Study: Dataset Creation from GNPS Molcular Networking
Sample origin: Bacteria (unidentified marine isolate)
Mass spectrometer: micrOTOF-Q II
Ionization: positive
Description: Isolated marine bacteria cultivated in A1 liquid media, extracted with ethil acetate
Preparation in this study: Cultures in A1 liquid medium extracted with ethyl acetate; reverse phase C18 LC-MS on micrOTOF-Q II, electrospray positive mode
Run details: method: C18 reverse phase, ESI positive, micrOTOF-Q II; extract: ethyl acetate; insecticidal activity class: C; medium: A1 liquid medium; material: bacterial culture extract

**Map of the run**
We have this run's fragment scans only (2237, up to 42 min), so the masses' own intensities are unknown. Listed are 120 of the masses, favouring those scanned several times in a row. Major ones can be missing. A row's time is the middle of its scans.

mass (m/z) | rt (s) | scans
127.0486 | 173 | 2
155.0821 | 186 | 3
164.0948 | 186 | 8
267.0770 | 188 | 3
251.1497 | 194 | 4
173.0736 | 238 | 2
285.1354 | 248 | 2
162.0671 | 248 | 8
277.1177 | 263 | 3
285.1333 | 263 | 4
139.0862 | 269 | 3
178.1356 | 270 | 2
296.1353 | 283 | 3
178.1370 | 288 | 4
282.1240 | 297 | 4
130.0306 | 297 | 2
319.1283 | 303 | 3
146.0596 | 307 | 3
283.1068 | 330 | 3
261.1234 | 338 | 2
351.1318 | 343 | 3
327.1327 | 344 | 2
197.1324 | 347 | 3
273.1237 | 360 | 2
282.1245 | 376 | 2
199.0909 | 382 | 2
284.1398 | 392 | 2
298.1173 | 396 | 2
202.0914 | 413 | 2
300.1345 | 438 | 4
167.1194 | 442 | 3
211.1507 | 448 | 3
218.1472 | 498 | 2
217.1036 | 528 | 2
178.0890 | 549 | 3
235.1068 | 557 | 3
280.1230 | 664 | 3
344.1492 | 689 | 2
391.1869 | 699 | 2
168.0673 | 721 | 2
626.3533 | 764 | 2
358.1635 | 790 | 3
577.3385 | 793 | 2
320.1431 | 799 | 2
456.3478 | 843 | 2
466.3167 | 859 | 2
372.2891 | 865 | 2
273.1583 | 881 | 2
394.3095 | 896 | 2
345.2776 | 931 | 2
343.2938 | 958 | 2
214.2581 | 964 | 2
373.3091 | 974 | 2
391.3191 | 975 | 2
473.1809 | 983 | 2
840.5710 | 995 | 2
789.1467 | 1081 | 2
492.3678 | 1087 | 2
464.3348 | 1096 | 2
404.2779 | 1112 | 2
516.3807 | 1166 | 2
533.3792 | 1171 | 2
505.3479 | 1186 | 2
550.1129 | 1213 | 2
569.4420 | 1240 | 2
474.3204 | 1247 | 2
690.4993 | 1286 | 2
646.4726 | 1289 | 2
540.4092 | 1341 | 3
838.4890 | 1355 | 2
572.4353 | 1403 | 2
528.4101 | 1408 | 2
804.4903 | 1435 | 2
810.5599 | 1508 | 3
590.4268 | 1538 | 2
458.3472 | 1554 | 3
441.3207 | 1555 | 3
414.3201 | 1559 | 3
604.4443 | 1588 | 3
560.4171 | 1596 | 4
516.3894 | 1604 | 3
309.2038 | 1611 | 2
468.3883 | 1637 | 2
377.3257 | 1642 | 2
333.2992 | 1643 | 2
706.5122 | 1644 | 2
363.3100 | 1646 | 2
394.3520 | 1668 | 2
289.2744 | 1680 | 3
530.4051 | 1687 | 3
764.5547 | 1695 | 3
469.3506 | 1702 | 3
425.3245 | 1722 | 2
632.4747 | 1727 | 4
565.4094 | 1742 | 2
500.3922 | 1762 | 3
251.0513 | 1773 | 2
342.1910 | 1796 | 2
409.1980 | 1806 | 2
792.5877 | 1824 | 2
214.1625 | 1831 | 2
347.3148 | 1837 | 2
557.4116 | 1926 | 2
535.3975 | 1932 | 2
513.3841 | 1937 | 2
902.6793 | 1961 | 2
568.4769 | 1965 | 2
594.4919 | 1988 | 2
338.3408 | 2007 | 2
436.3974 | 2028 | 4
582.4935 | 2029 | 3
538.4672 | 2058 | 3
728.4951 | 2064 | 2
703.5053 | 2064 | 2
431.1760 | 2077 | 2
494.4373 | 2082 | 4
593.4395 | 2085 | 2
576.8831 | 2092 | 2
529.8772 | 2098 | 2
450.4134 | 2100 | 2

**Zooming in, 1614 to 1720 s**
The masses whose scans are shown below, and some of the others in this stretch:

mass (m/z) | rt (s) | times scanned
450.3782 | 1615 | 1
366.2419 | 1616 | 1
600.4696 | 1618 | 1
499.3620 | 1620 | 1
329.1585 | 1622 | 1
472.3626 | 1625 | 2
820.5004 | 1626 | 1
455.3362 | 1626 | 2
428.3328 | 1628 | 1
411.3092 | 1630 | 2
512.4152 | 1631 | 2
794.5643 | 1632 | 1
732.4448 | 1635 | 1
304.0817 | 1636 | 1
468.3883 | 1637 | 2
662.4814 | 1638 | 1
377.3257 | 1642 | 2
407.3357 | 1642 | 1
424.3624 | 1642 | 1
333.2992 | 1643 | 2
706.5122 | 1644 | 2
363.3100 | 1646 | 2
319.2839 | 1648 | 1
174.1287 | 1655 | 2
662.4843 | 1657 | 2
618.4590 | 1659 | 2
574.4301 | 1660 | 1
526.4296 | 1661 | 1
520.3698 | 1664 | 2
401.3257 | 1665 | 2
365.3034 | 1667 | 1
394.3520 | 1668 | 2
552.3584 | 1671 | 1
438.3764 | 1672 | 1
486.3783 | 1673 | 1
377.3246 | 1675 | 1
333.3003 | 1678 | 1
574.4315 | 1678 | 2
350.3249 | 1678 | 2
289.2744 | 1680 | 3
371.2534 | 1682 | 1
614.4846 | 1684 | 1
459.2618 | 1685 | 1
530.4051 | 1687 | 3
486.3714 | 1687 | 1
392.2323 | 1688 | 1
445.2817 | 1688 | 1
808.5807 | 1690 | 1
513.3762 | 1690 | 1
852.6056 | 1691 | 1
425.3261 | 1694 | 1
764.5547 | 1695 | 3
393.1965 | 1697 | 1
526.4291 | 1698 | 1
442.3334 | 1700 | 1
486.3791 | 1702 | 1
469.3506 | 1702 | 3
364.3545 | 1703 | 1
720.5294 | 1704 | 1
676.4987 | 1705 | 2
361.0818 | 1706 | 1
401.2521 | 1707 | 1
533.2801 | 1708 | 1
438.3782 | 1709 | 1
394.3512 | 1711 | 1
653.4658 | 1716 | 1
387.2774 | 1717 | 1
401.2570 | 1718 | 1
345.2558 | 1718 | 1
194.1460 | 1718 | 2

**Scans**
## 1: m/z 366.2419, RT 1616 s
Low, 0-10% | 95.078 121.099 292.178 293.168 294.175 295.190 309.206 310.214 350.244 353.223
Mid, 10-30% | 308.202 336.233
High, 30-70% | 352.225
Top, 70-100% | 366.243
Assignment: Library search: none. Tentative formulas, best first: C24H32NO2+ 0.70. If right, neutral C24H31NO2, [M+H]+. Under C24H32NO2+: assigned product ions: 352.225 C23H30NO2+, 336.233 C23H30NO+, 310.214 C21H28NO+, 308.202 C21H26NO+, 121.099 C9H13+.

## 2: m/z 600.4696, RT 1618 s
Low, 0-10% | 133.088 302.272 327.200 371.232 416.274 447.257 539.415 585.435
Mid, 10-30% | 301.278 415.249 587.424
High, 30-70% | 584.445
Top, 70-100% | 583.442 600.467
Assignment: Ion formula C30H66NO10+; adduct and structure open. Class: Organooxygen compounds.
Peaks:
  327.200 = C14H31O8+
  415.249 = C18H39O10+
  539.415 = C28H59O9+ (C2H7NO lost)
  583.442 = C30H63O10+ (NH3 lost)
  600.467 = precursor

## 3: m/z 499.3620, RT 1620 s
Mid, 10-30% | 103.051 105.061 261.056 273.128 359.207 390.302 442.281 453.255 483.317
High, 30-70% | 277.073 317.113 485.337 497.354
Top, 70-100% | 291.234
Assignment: Ion formula probably C28H51O7+. Another ion of the same compound would help confirm this. Much of the strong signal is not assigned to this ion.

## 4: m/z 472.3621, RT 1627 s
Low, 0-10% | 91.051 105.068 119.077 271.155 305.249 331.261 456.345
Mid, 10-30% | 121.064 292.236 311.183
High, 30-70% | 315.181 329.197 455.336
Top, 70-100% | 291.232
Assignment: Ion C26H50NO6+, likely [M+NH4]+ of C26H46O6; structure open. Much of the strong signal is not assigned to this ion.

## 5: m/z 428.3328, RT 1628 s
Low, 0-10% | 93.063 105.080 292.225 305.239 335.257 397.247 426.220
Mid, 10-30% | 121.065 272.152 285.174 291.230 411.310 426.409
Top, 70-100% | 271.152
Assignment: Ion C24H46NO5+, likely [M+NH4]+ of C24H42O5; structure open. A better scan would help confirm this.
Peaks:
  121.065 = C8H9O+
  271.152 = C14H23O5+
  335.257 = C21H35O3+
  411.310 = C24H43O5+ (NH3 lost)

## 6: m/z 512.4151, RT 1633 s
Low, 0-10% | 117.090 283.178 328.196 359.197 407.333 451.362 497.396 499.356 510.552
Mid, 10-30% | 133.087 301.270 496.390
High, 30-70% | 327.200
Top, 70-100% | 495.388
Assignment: Tentatively Dodecylheptaglycol, CCCCCCCCCCCCOCCOCCOCCOCCOCCOCCOCCO or a related isomer (C26H54O8, [M+NH4]+). Class: Organooxygen compounds.
Peaks:
  117.090 = C6H13O2+
  133.087 = C6H13O3+
  327.200 = C14H31O8+
  328.196 = C13H30NO8+
  407.333 = C22H47O6+
  451.362 = C24H51O7+ (C2H7NO lost)
  495.388 = C26H55O8+ (NH3 lost)

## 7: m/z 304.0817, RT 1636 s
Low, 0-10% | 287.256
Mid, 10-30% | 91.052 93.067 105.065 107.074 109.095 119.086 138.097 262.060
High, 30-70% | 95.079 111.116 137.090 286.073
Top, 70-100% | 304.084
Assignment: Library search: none. No formula scored well. Small ions: 111.116 C8H15+.

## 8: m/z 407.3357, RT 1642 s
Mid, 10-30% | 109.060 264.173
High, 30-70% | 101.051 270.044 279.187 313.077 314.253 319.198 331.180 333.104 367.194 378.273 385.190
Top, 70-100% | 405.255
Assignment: Ion formula probably C22H47O6+. Another ion of the same compound would help confirm this. Much of the strong signal is not assigned to this ion.

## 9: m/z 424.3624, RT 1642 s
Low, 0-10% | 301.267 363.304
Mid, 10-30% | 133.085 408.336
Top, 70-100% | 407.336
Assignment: Tentatively Laureth-5, CCCCCCCCCCCCOCCOCCOCCOCCOCCO or a related isomer (C22H46O6, [M+NH4]+). Class: Organooxygen compounds.
Peaks:
  407.336 = C22H47O6+ (NH3 lost)

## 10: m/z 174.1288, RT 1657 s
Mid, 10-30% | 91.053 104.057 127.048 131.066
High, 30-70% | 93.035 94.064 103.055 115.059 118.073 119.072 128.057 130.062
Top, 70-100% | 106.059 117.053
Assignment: Ion formula probably C12H16N+. A better scan would help confirm this. Much of the strong signal is not assigned to this ion.

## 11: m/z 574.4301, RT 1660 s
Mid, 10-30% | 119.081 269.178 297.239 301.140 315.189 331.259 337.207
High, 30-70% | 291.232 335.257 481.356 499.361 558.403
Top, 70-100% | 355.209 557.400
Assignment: Ion formula probably C31H60NO8+.
Peaks:
  291.232 = C19H31O2+
  297.239 = C18H33O3+
  301.140 = C18H21O4+
  499.361 = C28H51O7+ (C3H9NO lost)
  557.400 = C31H57O8+ (NH3 lost)

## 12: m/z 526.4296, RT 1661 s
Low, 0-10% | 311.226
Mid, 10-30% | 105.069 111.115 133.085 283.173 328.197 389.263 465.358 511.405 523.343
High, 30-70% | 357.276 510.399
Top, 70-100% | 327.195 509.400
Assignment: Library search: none. Tentative formulas, best first: C34H56NO3+ 0.30. Precursor loses NH3 to 509.400. Small ions: 111.115 C8H15+.

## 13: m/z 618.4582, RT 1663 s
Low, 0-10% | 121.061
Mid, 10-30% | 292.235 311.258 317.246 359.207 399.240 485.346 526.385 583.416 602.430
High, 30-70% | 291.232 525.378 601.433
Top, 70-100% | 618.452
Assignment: Ion formula probably C33H64NO9+.
Peaks:
  291.232 = C19H31O2+
  311.258 = C19H35O3+
  317.246 = C21H33O2+
  359.207 = C18H31O7+
  485.346 = C27H49O7+
  525.378 = C30H53O7+
  583.416 = C33H59O8+ (H2O + NH3 lost)
  601.433 = C33H61O9+ (NH3 lost)
  602.430 = C32H60NO9+ (CH4 lost)
  618.452 = precursor

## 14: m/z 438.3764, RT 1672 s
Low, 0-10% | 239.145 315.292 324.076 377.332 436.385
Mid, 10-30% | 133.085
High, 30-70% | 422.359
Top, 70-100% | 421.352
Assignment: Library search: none. Tentative formulas, best first: C27H52NOS+ 0.09.

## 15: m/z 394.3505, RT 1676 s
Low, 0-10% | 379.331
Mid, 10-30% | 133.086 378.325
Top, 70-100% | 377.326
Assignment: Ion formula probably C21H48NO5+. The call may need more than this one scan.
Peaks:
  377.326 = C21H45O5+ (NH3 lost)

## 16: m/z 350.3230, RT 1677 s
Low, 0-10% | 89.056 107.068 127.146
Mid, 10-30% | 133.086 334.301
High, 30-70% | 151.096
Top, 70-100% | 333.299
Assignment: Ion C19H44NO4+, likely [M+NH4]+ of C19H40O4; structure open.
Candidates for C19H40O4 [M+NH4]+, with the chance of each:
  2-[2-(2-tridecoxyethoxy)ethoxy]ethanol, CCCCCCCCCCCCCOCCOCCOCCO 10%
  2-[2-[2-(11-methyldodecoxy)ethoxy]ethoxy]ethanol, CC(C)CCCCCCCCCCOCCOCCOCCO 4%
  none of these 86%
Peaks:
  127.146 = C9H19+
  151.096 = C6H15O4+
  333.299 = C19H41O4+ (NH3 lost)

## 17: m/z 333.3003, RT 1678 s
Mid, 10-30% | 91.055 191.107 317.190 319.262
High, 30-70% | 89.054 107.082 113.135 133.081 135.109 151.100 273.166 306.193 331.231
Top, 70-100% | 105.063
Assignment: Elutes with scan 16, and together they fit one molecule, C19H40O4, as [M+NH4]+ there and [M+H]+ here. That would make the ion C19H41O4+.

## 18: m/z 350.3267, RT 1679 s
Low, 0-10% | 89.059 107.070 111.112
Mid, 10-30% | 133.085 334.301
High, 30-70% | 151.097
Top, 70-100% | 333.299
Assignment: Ion C19H44NO4+, likely [M+NH4]+ of C19H40O4; structure open. Class: Organooxygen compounds.
Candidates for C19H40O4 [M+NH4]+, with the chance of each:
  2-[2-(2-tridecoxyethoxy)ethoxy]ethanol, CCCCCCCCCCCCCOCCOCCOCCO 31%
  2-[2-[2-(11-methyldodecoxy)ethoxy]ethoxy]ethanol, CC(C)CCCCCCCCCCOCCOCCOCCO 8%
  none of these 61%
Peaks:
  107.070 = C4H11O3+
  151.097 = C6H15O4+
  333.299 = C19H41O4+ (NH3 lost)

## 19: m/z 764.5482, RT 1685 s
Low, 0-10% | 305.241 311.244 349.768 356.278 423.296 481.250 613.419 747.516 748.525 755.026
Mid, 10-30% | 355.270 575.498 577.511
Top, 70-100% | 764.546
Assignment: The ion is best explained as C40H79NO10P+.
Peaks:
  356.278 = C20H38NO4+
  481.250 = C22H42O9P+
  747.516 = C40H76O10P+ (NH3 lost)
  764.546 = precursor

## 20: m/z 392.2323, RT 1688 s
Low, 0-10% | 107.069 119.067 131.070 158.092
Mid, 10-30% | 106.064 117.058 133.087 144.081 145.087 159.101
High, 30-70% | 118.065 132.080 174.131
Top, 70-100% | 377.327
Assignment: Ion formula probably C24H30N3O2+.
Peaks:
  106.064 = C7H8N+
  118.065 = C8H8N+
  132.080 = C9H10N+
  144.081 = C10H10N+
  158.092 = C6H12N3O2+

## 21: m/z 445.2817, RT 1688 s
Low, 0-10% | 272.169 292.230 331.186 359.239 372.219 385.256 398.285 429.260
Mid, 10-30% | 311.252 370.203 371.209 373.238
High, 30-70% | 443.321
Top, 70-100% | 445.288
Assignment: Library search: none. No formula scored well. Precursor loses C2H4O2 to 385.256.

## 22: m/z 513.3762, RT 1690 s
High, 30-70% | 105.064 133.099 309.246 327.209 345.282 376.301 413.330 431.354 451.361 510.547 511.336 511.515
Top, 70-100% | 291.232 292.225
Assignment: Ion formula probably C29H53O7+. Another ion of the same compound would help confirm this. Much of the strong signal is not assigned to this ion.

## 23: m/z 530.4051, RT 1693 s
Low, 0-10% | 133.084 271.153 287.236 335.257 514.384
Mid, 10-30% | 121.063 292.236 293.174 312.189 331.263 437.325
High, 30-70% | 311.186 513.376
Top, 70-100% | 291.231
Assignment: Ion formula probably C29H56NO7+.
Peaks:
  121.063 = C8H9O+
  271.153 = C14H23O5+
  287.236 = C20H31O+
  291.231 = C19H31O2+
  437.325 = C26H45O5+
  513.376 = C29H53O7+ (NH3 lost)

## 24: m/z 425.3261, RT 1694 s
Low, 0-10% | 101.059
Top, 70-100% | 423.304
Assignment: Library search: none. Tentative formulas, best first: C25H45O5+ 0.45.

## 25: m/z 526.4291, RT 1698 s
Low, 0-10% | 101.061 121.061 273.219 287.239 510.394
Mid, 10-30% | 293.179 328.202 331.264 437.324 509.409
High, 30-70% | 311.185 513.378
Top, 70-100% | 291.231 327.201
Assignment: Ion formula probably C27H60NO8+. Much of the strong signal is not assigned to this ion.

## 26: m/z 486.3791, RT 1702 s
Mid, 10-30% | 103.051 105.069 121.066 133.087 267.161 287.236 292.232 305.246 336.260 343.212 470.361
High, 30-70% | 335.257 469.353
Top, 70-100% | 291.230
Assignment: Ion formula probably C27H52NO6+. Much of the strong signal is not assigned to this ion.

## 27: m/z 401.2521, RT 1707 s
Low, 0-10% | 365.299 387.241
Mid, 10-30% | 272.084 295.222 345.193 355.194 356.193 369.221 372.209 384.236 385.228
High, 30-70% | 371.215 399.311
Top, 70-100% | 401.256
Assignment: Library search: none. No formula scored well. Precursor loses CH4O to 369.221, C2H7N to 356.193.

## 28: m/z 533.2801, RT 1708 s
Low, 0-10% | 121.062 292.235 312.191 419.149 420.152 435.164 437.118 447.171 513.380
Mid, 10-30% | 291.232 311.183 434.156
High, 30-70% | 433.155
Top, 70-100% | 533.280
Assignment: Likely 2-Anilino-3-methyl-6-(dibutylamino)fluoran, CCCCN(CCCC)c1ccc2c(c1)Oc1cc(C)c(Nc3ccccc3)cc1C21OC(=O)c2ccccc21 or a close isomer (C35H36N2O3, [M+H]+). Class: Benzopyrans.
Candidates for C35H36N2O3 [M+H]+, with the chance of each:
  2-Anilino-3-methyl-6-(dibutylamino)fluoran, CCCCN(CCCC)c1ccc2c(c1)Oc1cc(C)c(Nc3ccccc3)cc1C21OC(=O)c2ccccc21 42%
  none of these 58%
Peaks:
  121.062 = C8H9O+
  312.191 = C20H26NO2+
  433.155 = C28H21N2O3+
  435.164 = C28H23N2O3+ (C7H14 lost)
  447.171 = C29H23N2O3+ (C6H14 lost)
  533.280 = precursor

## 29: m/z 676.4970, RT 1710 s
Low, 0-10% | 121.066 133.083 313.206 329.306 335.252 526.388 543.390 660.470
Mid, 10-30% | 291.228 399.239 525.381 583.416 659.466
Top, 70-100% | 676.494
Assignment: Ion formula probably C36H70NO10+.
Peaks:
  121.066 = C8H9O+
  291.228 = C19H31O2+
  526.388 = C26H56NO9+
  543.390 = C30H55O8+
  583.416 = C33H59O8+
  659.466 = C36H67O10+ (NH3 lost)
  676.494 = precursor

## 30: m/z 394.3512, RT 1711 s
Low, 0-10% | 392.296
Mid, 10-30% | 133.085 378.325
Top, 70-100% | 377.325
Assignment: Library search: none. Tentative formulas, best first: C25H48NS+ 0.11. Precursor loses NH3 to 377.325.

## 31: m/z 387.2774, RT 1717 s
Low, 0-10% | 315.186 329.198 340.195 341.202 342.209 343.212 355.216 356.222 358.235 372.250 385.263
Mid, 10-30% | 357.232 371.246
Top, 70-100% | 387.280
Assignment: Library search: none. Tentative formulas, best first: C27H35N2+ 0.13.

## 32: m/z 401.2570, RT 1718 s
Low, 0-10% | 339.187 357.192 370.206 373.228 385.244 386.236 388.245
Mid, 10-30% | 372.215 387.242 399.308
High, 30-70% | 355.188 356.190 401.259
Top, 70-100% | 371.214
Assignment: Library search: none. Tentative formulas, best first: C27H33N2O+ 0.10.

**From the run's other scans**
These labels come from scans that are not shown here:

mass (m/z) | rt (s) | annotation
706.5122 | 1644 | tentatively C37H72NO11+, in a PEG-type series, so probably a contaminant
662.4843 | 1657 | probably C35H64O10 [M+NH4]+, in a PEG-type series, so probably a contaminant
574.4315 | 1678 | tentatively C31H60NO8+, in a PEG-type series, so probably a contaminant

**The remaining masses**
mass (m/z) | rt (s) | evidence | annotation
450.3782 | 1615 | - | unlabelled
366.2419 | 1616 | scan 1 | unlabelled
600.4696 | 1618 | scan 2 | C30H66NO10+, in a PEG-type series, so probably a contaminant
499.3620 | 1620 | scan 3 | tentatively C28H51O7+ (the spectrum may be mixed)
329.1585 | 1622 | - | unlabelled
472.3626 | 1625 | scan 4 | probably C26H46O6 [M+NH4]+ (the spectrum may be mixed), in a PEG-type series, so probably a contaminant
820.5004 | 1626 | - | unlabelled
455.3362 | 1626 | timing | probably [M+H]+ of the molecule that gives 472.3626 (C26H46O6), in a PEG-type series, so probably a contaminant
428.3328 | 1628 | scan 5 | probably C24H42O5 [M+NH4]+
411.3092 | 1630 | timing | probably [M+H]+ of the molecule that gives 428.3328 (C24H42O5)
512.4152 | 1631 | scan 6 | tentatively Dodecylheptaglycol or an isomer, C26H54O8 [M+NH4]+, usually a lab contaminant
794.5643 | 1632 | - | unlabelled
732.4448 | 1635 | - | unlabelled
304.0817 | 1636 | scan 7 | unlabelled
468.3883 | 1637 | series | probably a PEG-type polymer or detergent, in a series 44.026 Da apart in neutral mass
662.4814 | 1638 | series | probably a PEG-type polymer or detergent, in a series 44.026 Da apart in neutral mass
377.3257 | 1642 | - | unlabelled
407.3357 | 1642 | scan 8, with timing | probably [M+H]+ of the molecule that gives 424.3624 (tentatively Laureth-5 or an isomer), usually a lab contaminant
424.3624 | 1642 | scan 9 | tentatively Laureth-5 or an isomer, C22H46O6 [M+NH4]+, usually a lab contaminant
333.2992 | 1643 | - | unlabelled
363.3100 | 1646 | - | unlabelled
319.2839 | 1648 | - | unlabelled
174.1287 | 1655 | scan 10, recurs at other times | tentatively C12H16N+ (the spectrum may be mixed) (perhaps background, or a peak's tail)
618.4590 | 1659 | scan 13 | tentatively C33H64NO9+, in a PEG-type series, so probably a contaminant
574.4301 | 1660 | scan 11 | tentatively C31H60NO8+, in a PEG-type series, so probably a contaminant
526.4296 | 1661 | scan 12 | unlabelled
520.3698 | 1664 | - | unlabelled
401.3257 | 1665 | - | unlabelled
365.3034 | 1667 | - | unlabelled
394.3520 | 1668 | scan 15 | tentatively C21H48NO5+
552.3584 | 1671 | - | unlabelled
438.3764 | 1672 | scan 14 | unlabelled
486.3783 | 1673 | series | probably a PEG-type polymer or detergent, in a series 44.026 Da apart in neutral mass
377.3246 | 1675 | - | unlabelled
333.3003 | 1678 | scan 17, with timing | probably [M+H]+ of the molecule that gives 350.3249 (C19H40O4)
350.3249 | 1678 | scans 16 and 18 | probably C19H40O4 [M+NH4]+
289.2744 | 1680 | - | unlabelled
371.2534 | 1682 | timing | probably [M+K]+ of the molecule that gives 350.3249 (C19H40O4)
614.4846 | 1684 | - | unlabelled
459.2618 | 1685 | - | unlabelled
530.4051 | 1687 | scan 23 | tentatively C29H56NO7+, in a PEG-type series, so probably a contaminant
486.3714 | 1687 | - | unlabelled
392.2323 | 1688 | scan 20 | tentatively C24H30N3O2+
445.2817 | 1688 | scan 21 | unlabelled
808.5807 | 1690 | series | probably a PEG-type polymer or detergent, in a series 44.026 Da apart in neutral mass
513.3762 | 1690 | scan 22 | tentatively C29H53O7+ (the spectrum may be mixed)
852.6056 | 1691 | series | probably a PEG-type polymer or detergent, in a series 44.026 Da apart in neutral mass
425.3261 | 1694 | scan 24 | unlabelled
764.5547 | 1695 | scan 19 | C40H79NO10P+, in a PEG-type series, so probably a contaminant
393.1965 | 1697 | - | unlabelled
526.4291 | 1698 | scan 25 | tentatively C27H60NO8+ (the spectrum may be mixed)
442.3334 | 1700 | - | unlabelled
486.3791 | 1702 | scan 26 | tentatively C27H52NO6+ (the spectrum may be mixed), in a PEG-type series, so probably a contaminant
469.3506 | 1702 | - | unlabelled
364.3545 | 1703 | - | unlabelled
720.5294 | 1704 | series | probably a PEG-type polymer or detergent, in a series 44.026 Da apart in neutral mass
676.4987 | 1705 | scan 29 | tentatively C36H70NO10+, in a PEG-type series, so probably a contaminant
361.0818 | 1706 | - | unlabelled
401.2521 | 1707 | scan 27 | unlabelled
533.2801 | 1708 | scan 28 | likely 2-Anilino-3-methyl-6-(dibutylamino)fluoran or an isomer, C35H36N2O3 [M+H]+, usually a lab contaminant
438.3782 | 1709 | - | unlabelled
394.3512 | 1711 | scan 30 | unlabelled
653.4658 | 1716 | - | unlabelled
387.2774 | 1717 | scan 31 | unlabelled
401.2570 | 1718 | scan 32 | unlabelled
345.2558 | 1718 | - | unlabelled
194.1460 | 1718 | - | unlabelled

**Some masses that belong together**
- At 1625 s, 2 masses probably come from one molecule, C26H46O6, in a PEG-type series, so probably a contaminant: 472.3626 [M+NH4]+ and 455.3362 [M+H]+.
- At 1628 s, 2 masses probably come from one molecule, C24H42O5: 428.3328 [M+NH4]+ and 411.3092 [M+H]+.
- At 1642 s, 2 masses probably come from one molecule, tentatively Laureth-5 or an isomer (C22H46O6), usually a lab contaminant: 424.3624 [M+NH4]+ and 407.3357 [M+H]+.
- At 1678 s, 3 masses probably come from one molecule, C19H40O4: 350.3249 [M+NH4]+, 333.3003 [M+H]+ and 371.2534 [M+K]+.